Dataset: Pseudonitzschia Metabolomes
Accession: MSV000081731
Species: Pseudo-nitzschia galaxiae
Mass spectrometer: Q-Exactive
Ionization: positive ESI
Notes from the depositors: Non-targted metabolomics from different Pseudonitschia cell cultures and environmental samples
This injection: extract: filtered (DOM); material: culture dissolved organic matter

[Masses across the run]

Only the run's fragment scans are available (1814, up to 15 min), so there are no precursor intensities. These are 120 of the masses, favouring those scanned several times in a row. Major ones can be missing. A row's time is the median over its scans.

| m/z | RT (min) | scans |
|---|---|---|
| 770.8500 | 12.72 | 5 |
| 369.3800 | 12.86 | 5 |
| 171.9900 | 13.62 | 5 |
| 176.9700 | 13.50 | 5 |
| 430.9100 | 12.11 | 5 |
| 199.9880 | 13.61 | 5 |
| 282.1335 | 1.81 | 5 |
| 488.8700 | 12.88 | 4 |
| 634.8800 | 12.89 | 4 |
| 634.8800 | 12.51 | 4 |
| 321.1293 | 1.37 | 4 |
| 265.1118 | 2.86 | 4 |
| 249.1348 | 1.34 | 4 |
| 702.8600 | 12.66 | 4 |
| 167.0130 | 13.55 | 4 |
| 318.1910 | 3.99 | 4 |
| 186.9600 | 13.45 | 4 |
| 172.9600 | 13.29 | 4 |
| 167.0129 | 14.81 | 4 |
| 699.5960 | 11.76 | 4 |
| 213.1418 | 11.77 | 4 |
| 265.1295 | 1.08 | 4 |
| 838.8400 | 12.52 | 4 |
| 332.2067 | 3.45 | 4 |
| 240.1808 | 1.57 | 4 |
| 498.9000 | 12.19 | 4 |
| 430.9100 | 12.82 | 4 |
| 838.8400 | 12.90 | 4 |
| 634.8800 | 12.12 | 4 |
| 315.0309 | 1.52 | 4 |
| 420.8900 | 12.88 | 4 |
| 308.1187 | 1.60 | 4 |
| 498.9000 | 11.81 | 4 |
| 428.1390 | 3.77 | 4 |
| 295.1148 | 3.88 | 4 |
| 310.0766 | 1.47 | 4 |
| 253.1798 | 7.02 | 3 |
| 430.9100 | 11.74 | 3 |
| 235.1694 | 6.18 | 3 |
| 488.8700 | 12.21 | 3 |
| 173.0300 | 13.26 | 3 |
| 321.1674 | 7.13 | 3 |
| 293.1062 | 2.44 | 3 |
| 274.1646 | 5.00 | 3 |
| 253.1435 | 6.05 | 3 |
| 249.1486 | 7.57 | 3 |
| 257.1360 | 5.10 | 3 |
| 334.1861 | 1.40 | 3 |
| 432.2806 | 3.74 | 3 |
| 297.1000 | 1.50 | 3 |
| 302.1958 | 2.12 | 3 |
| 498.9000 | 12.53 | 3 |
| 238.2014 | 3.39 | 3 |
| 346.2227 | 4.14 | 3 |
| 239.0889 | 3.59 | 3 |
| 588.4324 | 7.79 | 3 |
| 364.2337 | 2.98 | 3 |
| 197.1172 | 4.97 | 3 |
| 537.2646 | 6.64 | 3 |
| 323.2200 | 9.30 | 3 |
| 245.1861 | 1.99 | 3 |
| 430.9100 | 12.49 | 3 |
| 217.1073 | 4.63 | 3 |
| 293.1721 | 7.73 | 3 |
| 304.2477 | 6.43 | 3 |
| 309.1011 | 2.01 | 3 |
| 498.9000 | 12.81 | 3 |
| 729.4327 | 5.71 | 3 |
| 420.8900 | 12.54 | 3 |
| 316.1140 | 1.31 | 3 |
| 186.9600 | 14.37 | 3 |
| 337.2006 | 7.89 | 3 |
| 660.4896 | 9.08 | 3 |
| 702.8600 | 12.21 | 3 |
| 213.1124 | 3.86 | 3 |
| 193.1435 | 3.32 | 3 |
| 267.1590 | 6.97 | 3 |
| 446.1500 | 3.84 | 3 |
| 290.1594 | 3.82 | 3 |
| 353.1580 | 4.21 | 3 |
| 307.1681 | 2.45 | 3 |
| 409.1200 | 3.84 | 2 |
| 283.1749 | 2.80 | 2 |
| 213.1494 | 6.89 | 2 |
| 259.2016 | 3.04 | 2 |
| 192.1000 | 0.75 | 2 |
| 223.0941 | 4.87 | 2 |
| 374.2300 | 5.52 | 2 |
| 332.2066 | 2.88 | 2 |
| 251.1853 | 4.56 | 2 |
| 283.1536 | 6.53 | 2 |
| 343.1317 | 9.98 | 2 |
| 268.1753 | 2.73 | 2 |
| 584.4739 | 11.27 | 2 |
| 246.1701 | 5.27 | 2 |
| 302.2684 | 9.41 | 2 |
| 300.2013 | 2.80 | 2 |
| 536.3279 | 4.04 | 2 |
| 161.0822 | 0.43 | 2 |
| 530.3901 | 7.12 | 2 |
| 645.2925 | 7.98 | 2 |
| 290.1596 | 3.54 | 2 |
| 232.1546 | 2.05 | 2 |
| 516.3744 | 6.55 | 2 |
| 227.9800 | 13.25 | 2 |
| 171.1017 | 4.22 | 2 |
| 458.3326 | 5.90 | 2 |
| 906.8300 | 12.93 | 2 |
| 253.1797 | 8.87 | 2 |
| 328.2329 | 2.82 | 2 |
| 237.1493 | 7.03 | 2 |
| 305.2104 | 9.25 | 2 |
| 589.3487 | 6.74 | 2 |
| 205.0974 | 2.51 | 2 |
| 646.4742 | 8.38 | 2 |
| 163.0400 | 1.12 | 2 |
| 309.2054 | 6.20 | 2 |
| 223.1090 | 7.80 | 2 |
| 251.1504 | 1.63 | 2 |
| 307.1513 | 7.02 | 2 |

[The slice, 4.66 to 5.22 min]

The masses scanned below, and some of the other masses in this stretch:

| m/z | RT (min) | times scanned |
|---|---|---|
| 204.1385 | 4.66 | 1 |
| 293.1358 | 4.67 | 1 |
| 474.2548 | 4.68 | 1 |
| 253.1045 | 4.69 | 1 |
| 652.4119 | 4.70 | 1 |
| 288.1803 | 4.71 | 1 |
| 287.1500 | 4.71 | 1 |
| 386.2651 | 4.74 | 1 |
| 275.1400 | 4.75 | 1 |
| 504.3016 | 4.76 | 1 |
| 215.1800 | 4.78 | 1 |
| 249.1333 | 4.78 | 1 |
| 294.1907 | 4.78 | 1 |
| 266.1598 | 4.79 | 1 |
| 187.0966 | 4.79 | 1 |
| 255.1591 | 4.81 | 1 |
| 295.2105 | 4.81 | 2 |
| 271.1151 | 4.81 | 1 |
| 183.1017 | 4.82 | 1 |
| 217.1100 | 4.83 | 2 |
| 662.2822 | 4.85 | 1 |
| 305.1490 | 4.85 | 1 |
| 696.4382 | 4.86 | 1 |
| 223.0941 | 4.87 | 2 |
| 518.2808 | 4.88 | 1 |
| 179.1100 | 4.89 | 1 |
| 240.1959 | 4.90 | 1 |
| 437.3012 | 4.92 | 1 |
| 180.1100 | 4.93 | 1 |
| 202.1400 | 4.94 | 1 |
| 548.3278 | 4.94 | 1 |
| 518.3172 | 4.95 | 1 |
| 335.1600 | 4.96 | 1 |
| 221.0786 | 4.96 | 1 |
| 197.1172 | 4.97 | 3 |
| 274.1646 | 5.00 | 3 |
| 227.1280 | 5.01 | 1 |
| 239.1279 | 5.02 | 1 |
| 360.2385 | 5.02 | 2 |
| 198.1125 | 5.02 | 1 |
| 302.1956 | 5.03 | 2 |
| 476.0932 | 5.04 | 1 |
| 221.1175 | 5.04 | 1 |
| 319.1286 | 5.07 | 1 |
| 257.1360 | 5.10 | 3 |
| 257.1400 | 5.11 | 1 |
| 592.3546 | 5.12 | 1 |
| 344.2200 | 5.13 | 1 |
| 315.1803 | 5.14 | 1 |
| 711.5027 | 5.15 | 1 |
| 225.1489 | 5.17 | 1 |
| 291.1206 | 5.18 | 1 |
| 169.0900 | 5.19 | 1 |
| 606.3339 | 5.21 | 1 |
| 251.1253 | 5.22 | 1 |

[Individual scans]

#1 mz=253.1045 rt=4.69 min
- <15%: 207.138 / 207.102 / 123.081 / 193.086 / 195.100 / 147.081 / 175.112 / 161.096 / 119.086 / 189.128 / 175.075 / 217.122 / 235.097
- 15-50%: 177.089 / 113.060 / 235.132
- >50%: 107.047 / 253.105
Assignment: Likely formula C11H18O5 ([M+Na]+, ion C11H18NaO5+). This scan alone may not settle the call. Confidence 0.77.
Assigned peaks: 253.105 C11H18NaO5+ precursor; 195.100 C9H16NaO3+ (loss of C2H2O2); 193.086 C11H13O3+; 177.089 C9H14NaO2+ (loss of C2H4O3); 175.075 C11H11O2+; 161.096 C11H13O+; 147.081 C10H11O+; 123.081 C8H11O+; 119.086 C9H11+; 113.060 C6H9O2+; 107.047 C5H8NaO+

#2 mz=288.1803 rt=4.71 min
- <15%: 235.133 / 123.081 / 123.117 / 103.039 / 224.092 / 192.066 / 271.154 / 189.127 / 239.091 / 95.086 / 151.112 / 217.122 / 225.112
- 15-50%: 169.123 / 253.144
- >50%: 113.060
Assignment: Ion formula C14H26NO5+; adduct and structure open. Confidence 1.00.
Assigned peaks: 271.154 C14H23O5+ (loss of NH3); 253.144 C14H21O4+ (loss of H2O + NH3); 235.133 C14H19O3+ (loss of 2 H2O + NH3); 225.112 C12H17O4+; 217.122 C14H17O2+; 189.127 C13H17O+; 169.123 C10H17O2+; 151.112 C10H15O+; 123.117 C9H15+; 123.081 C8H11O+; 113.060 C6H9O2+; 103.039 C4H7O3+; 95.086 C7H11+

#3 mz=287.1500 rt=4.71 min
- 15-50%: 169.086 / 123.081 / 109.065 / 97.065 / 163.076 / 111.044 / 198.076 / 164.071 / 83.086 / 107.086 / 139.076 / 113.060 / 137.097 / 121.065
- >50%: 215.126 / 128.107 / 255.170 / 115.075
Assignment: Precursor loses C6H12O6 to 107.086. Fragments with one fitting formula: 169.086 C9H13O3+, 137.097 C9H13O+, 128.107 C7H14NO+, 123.081 C8H11O+, 121.065 C8H9O+, 115.075 C6H11O2+, 113.060 C6H9O2+, 111.044 C6H7O2+, 109.065 C7H9O+, 107.086 C8H11+, 97.065 C6H9O+, 83.086 C6H11+. No confident formula. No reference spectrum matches.

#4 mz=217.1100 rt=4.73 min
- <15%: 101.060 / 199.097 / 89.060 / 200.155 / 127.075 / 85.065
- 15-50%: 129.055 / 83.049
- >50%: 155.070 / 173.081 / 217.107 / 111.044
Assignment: Fragments with one fitting formula: 83.049 C5H7O+. No confident formula. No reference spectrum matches.

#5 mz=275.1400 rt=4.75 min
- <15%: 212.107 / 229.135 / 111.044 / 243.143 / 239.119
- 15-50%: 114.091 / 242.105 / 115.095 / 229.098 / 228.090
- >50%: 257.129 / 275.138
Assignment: Likely formula C15H18N2O3 ([M+H]+, ion C15H19N2O3+). Confidence 0.89.
Assigned peaks: 275.138 C15H19N2O3+ precursor; 257.129 C15H17N2O2+ (loss of H2O); 242.105 C14H14N2O2+•; 239.119 C15H15N2O+ (loss of 2 H2O); 229.135 C14H17N2O+ (loss of CH2O2); 229.098 C13H13N2O2+ (loss of C2H6O); 228.090 C13H12N2O2+•; 212.107 C14H14NO+ (loss of CH5NO2); 114.091 C6H12NO+; 111.044 C6H7O2+

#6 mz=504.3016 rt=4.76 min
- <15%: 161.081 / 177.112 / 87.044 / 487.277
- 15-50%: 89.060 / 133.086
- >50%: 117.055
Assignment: Likely COC(=O)COCCOCCOCCOCCOCCOCCOCCOCCOCCO (C21H42O12, [M+NH4]+). Confidence 0.79. Class: Carboxylic acids and derivatives.
Possible structures for C21H42O12 [M+NH4]+ (probability): COC(=O)COCCOCCOCCOCCOCCOCCOCCOCCOCCO (0.79); not listed (0.21)
Assigned peaks: 487.277 C21H43O12+ (loss of NH3); 177.112 C8H17O4+ from *CCOCCOCCOCCO; 161.081 C7H13O4+; 133.086 C6H13O3+ from *CCOCCOCCO; 117.055 C5H9O3+; 89.060 C4H9O2+ from *CCOCCO; 87.044 C4H7O2+

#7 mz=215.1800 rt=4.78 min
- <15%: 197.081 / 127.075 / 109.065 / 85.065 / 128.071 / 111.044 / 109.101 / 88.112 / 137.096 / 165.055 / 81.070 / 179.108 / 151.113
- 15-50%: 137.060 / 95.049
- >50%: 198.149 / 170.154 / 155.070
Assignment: Fragments with one fitting formula: 109.101 C8H13+, 81.070 C6H9+. No confident formula. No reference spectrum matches.

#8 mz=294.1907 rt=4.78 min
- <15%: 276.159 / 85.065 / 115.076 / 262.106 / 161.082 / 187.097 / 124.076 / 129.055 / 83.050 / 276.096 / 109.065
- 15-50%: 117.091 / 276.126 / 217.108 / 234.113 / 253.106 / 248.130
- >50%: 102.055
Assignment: Tentative composition C13H28NO6+. This scan alone may not settle the call. Confidence 0.79.
Assigned peaks: 217.108 C10H17O5+; 161.082 C7H13O4+; 129.055 C6H9O3+; 117.091 C6H13O2+; 115.076 C6H11O2+; 109.065 C7H9O+; 85.065 C5H9O+; 83.050 C5H7O+

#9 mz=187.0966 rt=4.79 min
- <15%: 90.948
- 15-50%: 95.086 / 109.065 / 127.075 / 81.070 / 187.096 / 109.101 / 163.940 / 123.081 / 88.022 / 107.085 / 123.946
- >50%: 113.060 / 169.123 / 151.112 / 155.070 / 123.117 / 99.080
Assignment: Likely formula C9H14O4 ([M+H]+, ion C9H15O4+). Confidence 0.76.
Assigned peaks: 187.096 C9H15O4+ precursor; 155.070 C8H11O3+ (loss of CH4O); 127.075 C7H11O2+ (loss of C2H4O2); 123.081 C8H11O+ (loss of CH2O2 + H2O); 113.060 C6H9O2+ (loss of C3H6O2); 109.101 C8H13+ (loss of CH2O4); 109.065 C7H9O+ (loss of C2H6O3); 107.085 C8H11+ (loss of CH4O4); 99.080 C6H11O+ (loss of C3H4O3); 95.086 C7H11+ (loss of C2H4O4); 81.070 C6H9+

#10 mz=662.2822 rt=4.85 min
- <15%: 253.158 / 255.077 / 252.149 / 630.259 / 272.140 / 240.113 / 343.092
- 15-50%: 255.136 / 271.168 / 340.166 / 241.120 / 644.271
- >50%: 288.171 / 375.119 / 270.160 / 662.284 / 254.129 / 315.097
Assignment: Precursor loses H2O to 644.271. No confident formula. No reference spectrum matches.

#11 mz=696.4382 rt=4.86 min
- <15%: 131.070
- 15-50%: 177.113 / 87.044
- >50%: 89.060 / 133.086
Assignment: Likely HO-PEG15-OH, OCCOCCOCCOCCOCCOCCOCCOCCOCCOCCOCCOCCOCCOCCOCCO (C30H62O16, [M+NH4]+). Confidence 0.89. Class: Organooxygen compounds.
Possible structures for C30H62O16 [M+NH4]+ (probability): HO-PEG15-OH, OCCOCCOCCOCCOCCOCCOCCOCCOCCOCCOCCOCCOCCOCCOCCO (0.89); not listed (0.11)
Assigned peaks: 177.113 C8H17O4+ from *CCOCCOCCOCCO; 133.086 C6H13O3+ from *CCOCCOCCO; 89.060 C4H9O2+ from *CCOCCO; 87.044 C4H7O2+

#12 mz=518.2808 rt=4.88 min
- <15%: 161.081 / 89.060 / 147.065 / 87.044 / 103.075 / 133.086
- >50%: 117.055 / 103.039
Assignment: Tentatively COC(=O)COCCOCCOCCOCCOCCOCCOCCOCCOCC(=O)O (C21H40O13, [M+NH4]+). Confidence 0.67. Class: Carboxylic acids and derivatives.
Possible structures for C21H40O13 [M+NH4]+ (probability): COC(=O)COCCOCCOCCOCCOCCOCCOCCOCCOCC(=O)O (0.67); not listed (0.33)
Assigned peaks: 161.081 C7H13O4+; 147.065 C6H11O4+; 133.086 C6H13O3+; 117.055 C5H9O3+; 103.075 C5H11O2+; 103.039 C4H7O3+; 89.060 C4H9O2+; 87.044 C4H7O2+

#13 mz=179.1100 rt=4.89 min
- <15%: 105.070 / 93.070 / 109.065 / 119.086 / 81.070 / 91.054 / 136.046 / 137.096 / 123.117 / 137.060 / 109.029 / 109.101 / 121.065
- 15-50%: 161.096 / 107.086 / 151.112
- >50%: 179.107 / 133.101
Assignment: No confident formula. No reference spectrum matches.

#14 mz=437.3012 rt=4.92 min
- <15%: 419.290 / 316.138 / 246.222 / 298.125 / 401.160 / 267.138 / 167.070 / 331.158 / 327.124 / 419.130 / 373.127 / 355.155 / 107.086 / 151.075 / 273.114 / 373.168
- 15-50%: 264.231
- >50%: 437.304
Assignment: Tentative composition C24H41N2O5+.

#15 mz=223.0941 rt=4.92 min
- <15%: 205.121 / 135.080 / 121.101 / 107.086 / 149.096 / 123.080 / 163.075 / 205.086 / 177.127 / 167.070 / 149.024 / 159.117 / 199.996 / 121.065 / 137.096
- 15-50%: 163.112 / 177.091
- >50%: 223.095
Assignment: Tentative composition C10H16NaO4+. Confidence 0.68.
Assigned peaks: 223.095 C10H16NaO4+ precursor; 167.070 C9H11O3+; 163.075 C10H11O2+; 149.096 C10H13O+; 137.096 C9H13O+ (loss of CH3NaO3); 135.080 C9H11O+; 123.080 C8H11O+; 121.101 C9H13+; 121.065 C8H9O+; 107.086 C8H11+

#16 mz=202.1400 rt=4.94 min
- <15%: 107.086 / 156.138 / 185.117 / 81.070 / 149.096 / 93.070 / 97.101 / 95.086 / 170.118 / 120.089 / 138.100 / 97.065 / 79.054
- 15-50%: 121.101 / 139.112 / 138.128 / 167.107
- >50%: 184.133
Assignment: No confident formula. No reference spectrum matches.

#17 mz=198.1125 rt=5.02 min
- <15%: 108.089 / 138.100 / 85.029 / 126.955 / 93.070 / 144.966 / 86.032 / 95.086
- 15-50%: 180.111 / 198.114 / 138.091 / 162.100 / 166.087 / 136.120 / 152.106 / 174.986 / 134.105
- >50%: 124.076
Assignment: Ion formula C10H16NO3+; adduct and structure open. This scan alone may not settle the call. Confidence 0.98.
Assigned peaks: 198.114 C10H16NO3+ precursor; 166.087 C9H12NO2+ (loss of CH4O); 152.106 C9H14NO+ (loss of CH2O2); 138.091 C8H12NO+ (loss of C2H4O2); 124.076 C7H10NO+ (loss of C3H6O2); 93.070 C7H9+; 85.029 C4H5O2+

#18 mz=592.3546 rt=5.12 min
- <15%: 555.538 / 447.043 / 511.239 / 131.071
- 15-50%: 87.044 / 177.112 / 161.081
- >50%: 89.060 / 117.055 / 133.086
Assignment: Likely COC(=O)COCCOCCOCCOCCOCCOCCOCCOCCOCCOCCOCCO (C25H50O14, [M+NH4]+). Confidence 0.74. Class: Carboxylic acids and derivatives.
Possible structures for C25H50O14 [M+NH4]+ (probability): COC(=O)COCCOCCOCCOCCOCCOCCOCCOCCOCCOCCOCCO (0.74); not listed (0.26)
Assigned peaks: 177.112 C8H17O4+ from *CCOCCOCCOCCO; 161.081 C7H13O4+; 133.086 C6H13O3+ from *CCOCCOCCO; 131.071 C6H11O3+; 117.055 C5H9O3+; 89.060 C4H9O2+ from *CCOCCO; 87.044 C4H7O2+

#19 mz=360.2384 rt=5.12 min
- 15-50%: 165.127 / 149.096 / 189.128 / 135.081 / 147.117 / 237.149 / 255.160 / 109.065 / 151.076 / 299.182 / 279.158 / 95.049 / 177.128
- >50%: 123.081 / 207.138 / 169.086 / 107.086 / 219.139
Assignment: Tentative composition C18H34NO6+. This scan alone may not settle the call. Confidence 0.85.
Assigned peaks: 279.158 C16H23O4+; 255.160 C14H23O4+; 189.128 C13H17O+; 177.128 C12H17O+; 169.086 C9H13O3+; 165.127 C11H17O+; 151.076 C9H11O2+; 149.096 C10H13O+; 147.117 C11H15+; 135.081 C9H11O+; 123.081 C8H11O+; 109.065 C7H9O+; 107.086 C8H11+; 95.049 C6H7O+

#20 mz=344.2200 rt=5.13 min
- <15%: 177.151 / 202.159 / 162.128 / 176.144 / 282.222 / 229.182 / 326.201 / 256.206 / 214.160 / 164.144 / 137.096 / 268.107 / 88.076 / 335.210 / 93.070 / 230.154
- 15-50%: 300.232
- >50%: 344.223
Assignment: Likely formula C21H29NO3 ([M+H]+, ion C21H30NO3+). Confidence 0.71. Class: Pyridines and derivatives.
Assigned peaks: 344.223 C21H30NO3+ precursor; 300.232 C20H30NO+ (loss of CO2); 282.222 C20H28N+ (loss of CH2O3); 256.206 C18H26N+ (loss of C3H4O3); 214.160 C15H20N+; 202.159 C14H20N+; 177.151 C12H19N+•; 176.144 C12H18N+; 164.144 C11H18N+; 162.128 C11H16N+; 137.096 C9H13O+

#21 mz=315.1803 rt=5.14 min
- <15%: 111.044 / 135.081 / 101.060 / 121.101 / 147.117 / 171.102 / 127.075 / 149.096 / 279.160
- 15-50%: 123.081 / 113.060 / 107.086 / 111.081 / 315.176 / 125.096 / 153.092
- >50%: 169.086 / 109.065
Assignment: Ion formula C16H27O6+; adduct and structure open. Confidence 0.91.
Assigned peaks: 279.160 C16H23O4+ (loss of 2 H2O); 171.102 C9H15O3+; 169.086 C9H13O3+; 153.092 C9H13O2+; 149.096 C10H13O+; 147.117 C11H15+; 135.081 C9H11O+; 127.075 C7H11O2+; 125.096 C8H13O+; 123.081 C8H11O+; 121.101 C9H13+; 113.060 C6H9O2+; 111.081 C7H11O+; 111.044 C6H7O2+; 109.065 C7H9O+; 107.086 C8H11+; 101.060 C5H9O2+

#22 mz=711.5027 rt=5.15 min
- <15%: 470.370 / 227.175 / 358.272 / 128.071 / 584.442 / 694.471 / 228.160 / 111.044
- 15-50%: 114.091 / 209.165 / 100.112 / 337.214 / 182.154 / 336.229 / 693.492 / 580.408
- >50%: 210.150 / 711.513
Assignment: Precursor loses H2O to 693.492. Fragments with one fitting formula: 128.071 C6H10NO2+, 114.091 C6H12NO+, 111.044 C6H7O2+, 100.112 C6H14N+. No confident formula. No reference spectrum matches.

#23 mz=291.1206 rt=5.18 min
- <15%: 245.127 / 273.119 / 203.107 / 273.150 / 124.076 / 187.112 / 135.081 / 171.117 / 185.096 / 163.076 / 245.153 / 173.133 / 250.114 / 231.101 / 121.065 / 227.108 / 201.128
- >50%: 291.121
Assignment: Tentative composition C14H20NaO5+. Confidence 0.60.
Assigned peaks: 291.121 C14H20NaO5+ precursor; 203.107 C13H15O2+; 187.112 C13H15O+; 185.096 C13H13O+; 173.133 C13H17+; 171.117 C13H15+; 163.076 C10H11O2+; 135.081 C9H11O+; 121.065 C8H9O+

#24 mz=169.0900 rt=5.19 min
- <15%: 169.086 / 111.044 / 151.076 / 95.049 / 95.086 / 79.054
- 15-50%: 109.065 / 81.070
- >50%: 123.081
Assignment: No confident formula. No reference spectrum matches.

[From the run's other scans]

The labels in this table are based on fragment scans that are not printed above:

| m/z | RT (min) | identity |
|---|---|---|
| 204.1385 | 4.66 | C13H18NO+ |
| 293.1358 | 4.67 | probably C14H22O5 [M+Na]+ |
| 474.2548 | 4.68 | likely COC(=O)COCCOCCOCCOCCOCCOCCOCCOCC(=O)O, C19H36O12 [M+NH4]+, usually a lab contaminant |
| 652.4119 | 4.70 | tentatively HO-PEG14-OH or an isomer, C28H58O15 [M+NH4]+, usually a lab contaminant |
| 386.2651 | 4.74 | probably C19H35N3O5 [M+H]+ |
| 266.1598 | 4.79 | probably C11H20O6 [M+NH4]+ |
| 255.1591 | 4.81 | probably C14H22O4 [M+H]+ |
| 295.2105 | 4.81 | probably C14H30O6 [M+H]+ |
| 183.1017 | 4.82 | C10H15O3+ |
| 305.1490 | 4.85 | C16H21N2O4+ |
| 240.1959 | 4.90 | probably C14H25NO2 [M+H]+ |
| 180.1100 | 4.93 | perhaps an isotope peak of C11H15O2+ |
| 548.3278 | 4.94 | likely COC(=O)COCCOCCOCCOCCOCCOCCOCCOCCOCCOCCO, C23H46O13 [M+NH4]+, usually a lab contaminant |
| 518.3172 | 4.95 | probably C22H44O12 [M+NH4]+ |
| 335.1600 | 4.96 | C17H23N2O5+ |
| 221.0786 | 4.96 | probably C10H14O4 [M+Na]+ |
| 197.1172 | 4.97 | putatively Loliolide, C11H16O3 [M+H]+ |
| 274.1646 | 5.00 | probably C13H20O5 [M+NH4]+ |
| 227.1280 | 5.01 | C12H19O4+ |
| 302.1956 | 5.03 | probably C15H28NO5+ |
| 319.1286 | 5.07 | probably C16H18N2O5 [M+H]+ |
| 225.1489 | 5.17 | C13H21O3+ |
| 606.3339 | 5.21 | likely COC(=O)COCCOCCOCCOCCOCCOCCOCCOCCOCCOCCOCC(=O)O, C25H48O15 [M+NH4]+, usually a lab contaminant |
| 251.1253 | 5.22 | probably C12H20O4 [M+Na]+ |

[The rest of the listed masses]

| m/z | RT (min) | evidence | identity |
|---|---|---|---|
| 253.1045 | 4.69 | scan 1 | probably C11H18O5 [M+Na]+ |
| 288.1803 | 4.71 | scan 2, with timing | probably [M+NH4]+ of the molecule that gives 293.1358 (C14H22O5) |
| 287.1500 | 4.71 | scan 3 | unlabelled |
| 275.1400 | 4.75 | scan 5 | probably C15H18N2O3 [M+H]+ |
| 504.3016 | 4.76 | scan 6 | likely COC(=O)COCCOCCOCCOCCOCCOCCOCCOCCOCCO, C21H42O12 [M+NH4]+, usually a lab contaminant |
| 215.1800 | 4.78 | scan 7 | unlabelled |
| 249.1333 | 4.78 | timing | probably [M+H]+ of the molecule that gives 266.1598 (C11H20O6) |
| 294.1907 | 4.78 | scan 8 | tentatively C13H28NO6+ |
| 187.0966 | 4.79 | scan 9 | probably C9H14O4 [M+H]+ |
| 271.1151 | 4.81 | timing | probably [M+Na]+ of the molecule that gives 266.1598 (C11H20O6) |
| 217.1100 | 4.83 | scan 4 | unlabelled |
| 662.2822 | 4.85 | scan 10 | unlabelled |
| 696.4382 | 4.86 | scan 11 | likely HO-PEG15-OH, C30H62O16 [M+NH4]+, usually a lab contaminant |
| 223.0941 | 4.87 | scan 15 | tentatively C10H16NaO4+ |
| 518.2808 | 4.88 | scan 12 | tentatively COC(=O)COCCOCCOCCOCCOCCOCCOCCOCCOCC(=O)O, C21H40O13 [M+NH4]+, usually a lab contaminant |
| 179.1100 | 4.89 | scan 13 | unlabelled |
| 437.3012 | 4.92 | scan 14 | tentatively C24H41N2O5+ |
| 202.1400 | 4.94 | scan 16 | unlabelled |
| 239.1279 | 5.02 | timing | probably [M+H-H2O]+ of the molecule that gives 274.1646 (C13H20O5) |
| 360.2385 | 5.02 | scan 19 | tentatively C18H34NO6+ |
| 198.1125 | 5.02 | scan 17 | probably C10H16NO3+ |
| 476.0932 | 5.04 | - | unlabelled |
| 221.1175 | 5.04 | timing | probably [M+H-2H2O]+ of the molecule that gives 274.1646 (C13H20O5) |
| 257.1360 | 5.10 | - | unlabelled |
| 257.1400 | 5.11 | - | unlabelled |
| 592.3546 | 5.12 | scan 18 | likely COC(=O)COCCOCCOCCOCCOCCOCCOCCOCCOCCOCCOCCO, C25H50O14 [M+NH4]+, usually a lab contaminant |
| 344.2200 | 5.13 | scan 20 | probably C21H29NO3 [M+H]+ |
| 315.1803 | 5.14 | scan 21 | C16H27O6+ |
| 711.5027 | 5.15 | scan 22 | unlabelled |
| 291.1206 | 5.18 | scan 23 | tentatively C14H20NaO5+ |
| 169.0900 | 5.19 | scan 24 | unlabelled |

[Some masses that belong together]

- At 4.67 min, 2 masses probably come from one molecule, C14H22O5: 293.1358 [M+Na]+ and 288.1803 [M+NH4]+.
- At 4.79 min, 3 masses probably come from one molecule, C11H20O6: 266.1598 [M+NH4]+, 249.1333 [M+H]+ and 271.1151 [M+Na]+.
- At 5.00 min, 3 masses probably come from one molecule, C13H20O5: 274.1646 [M+NH4]+, 239.1279 [M+H-H2O]+ and 221.1175 [M+H-2H2O]+.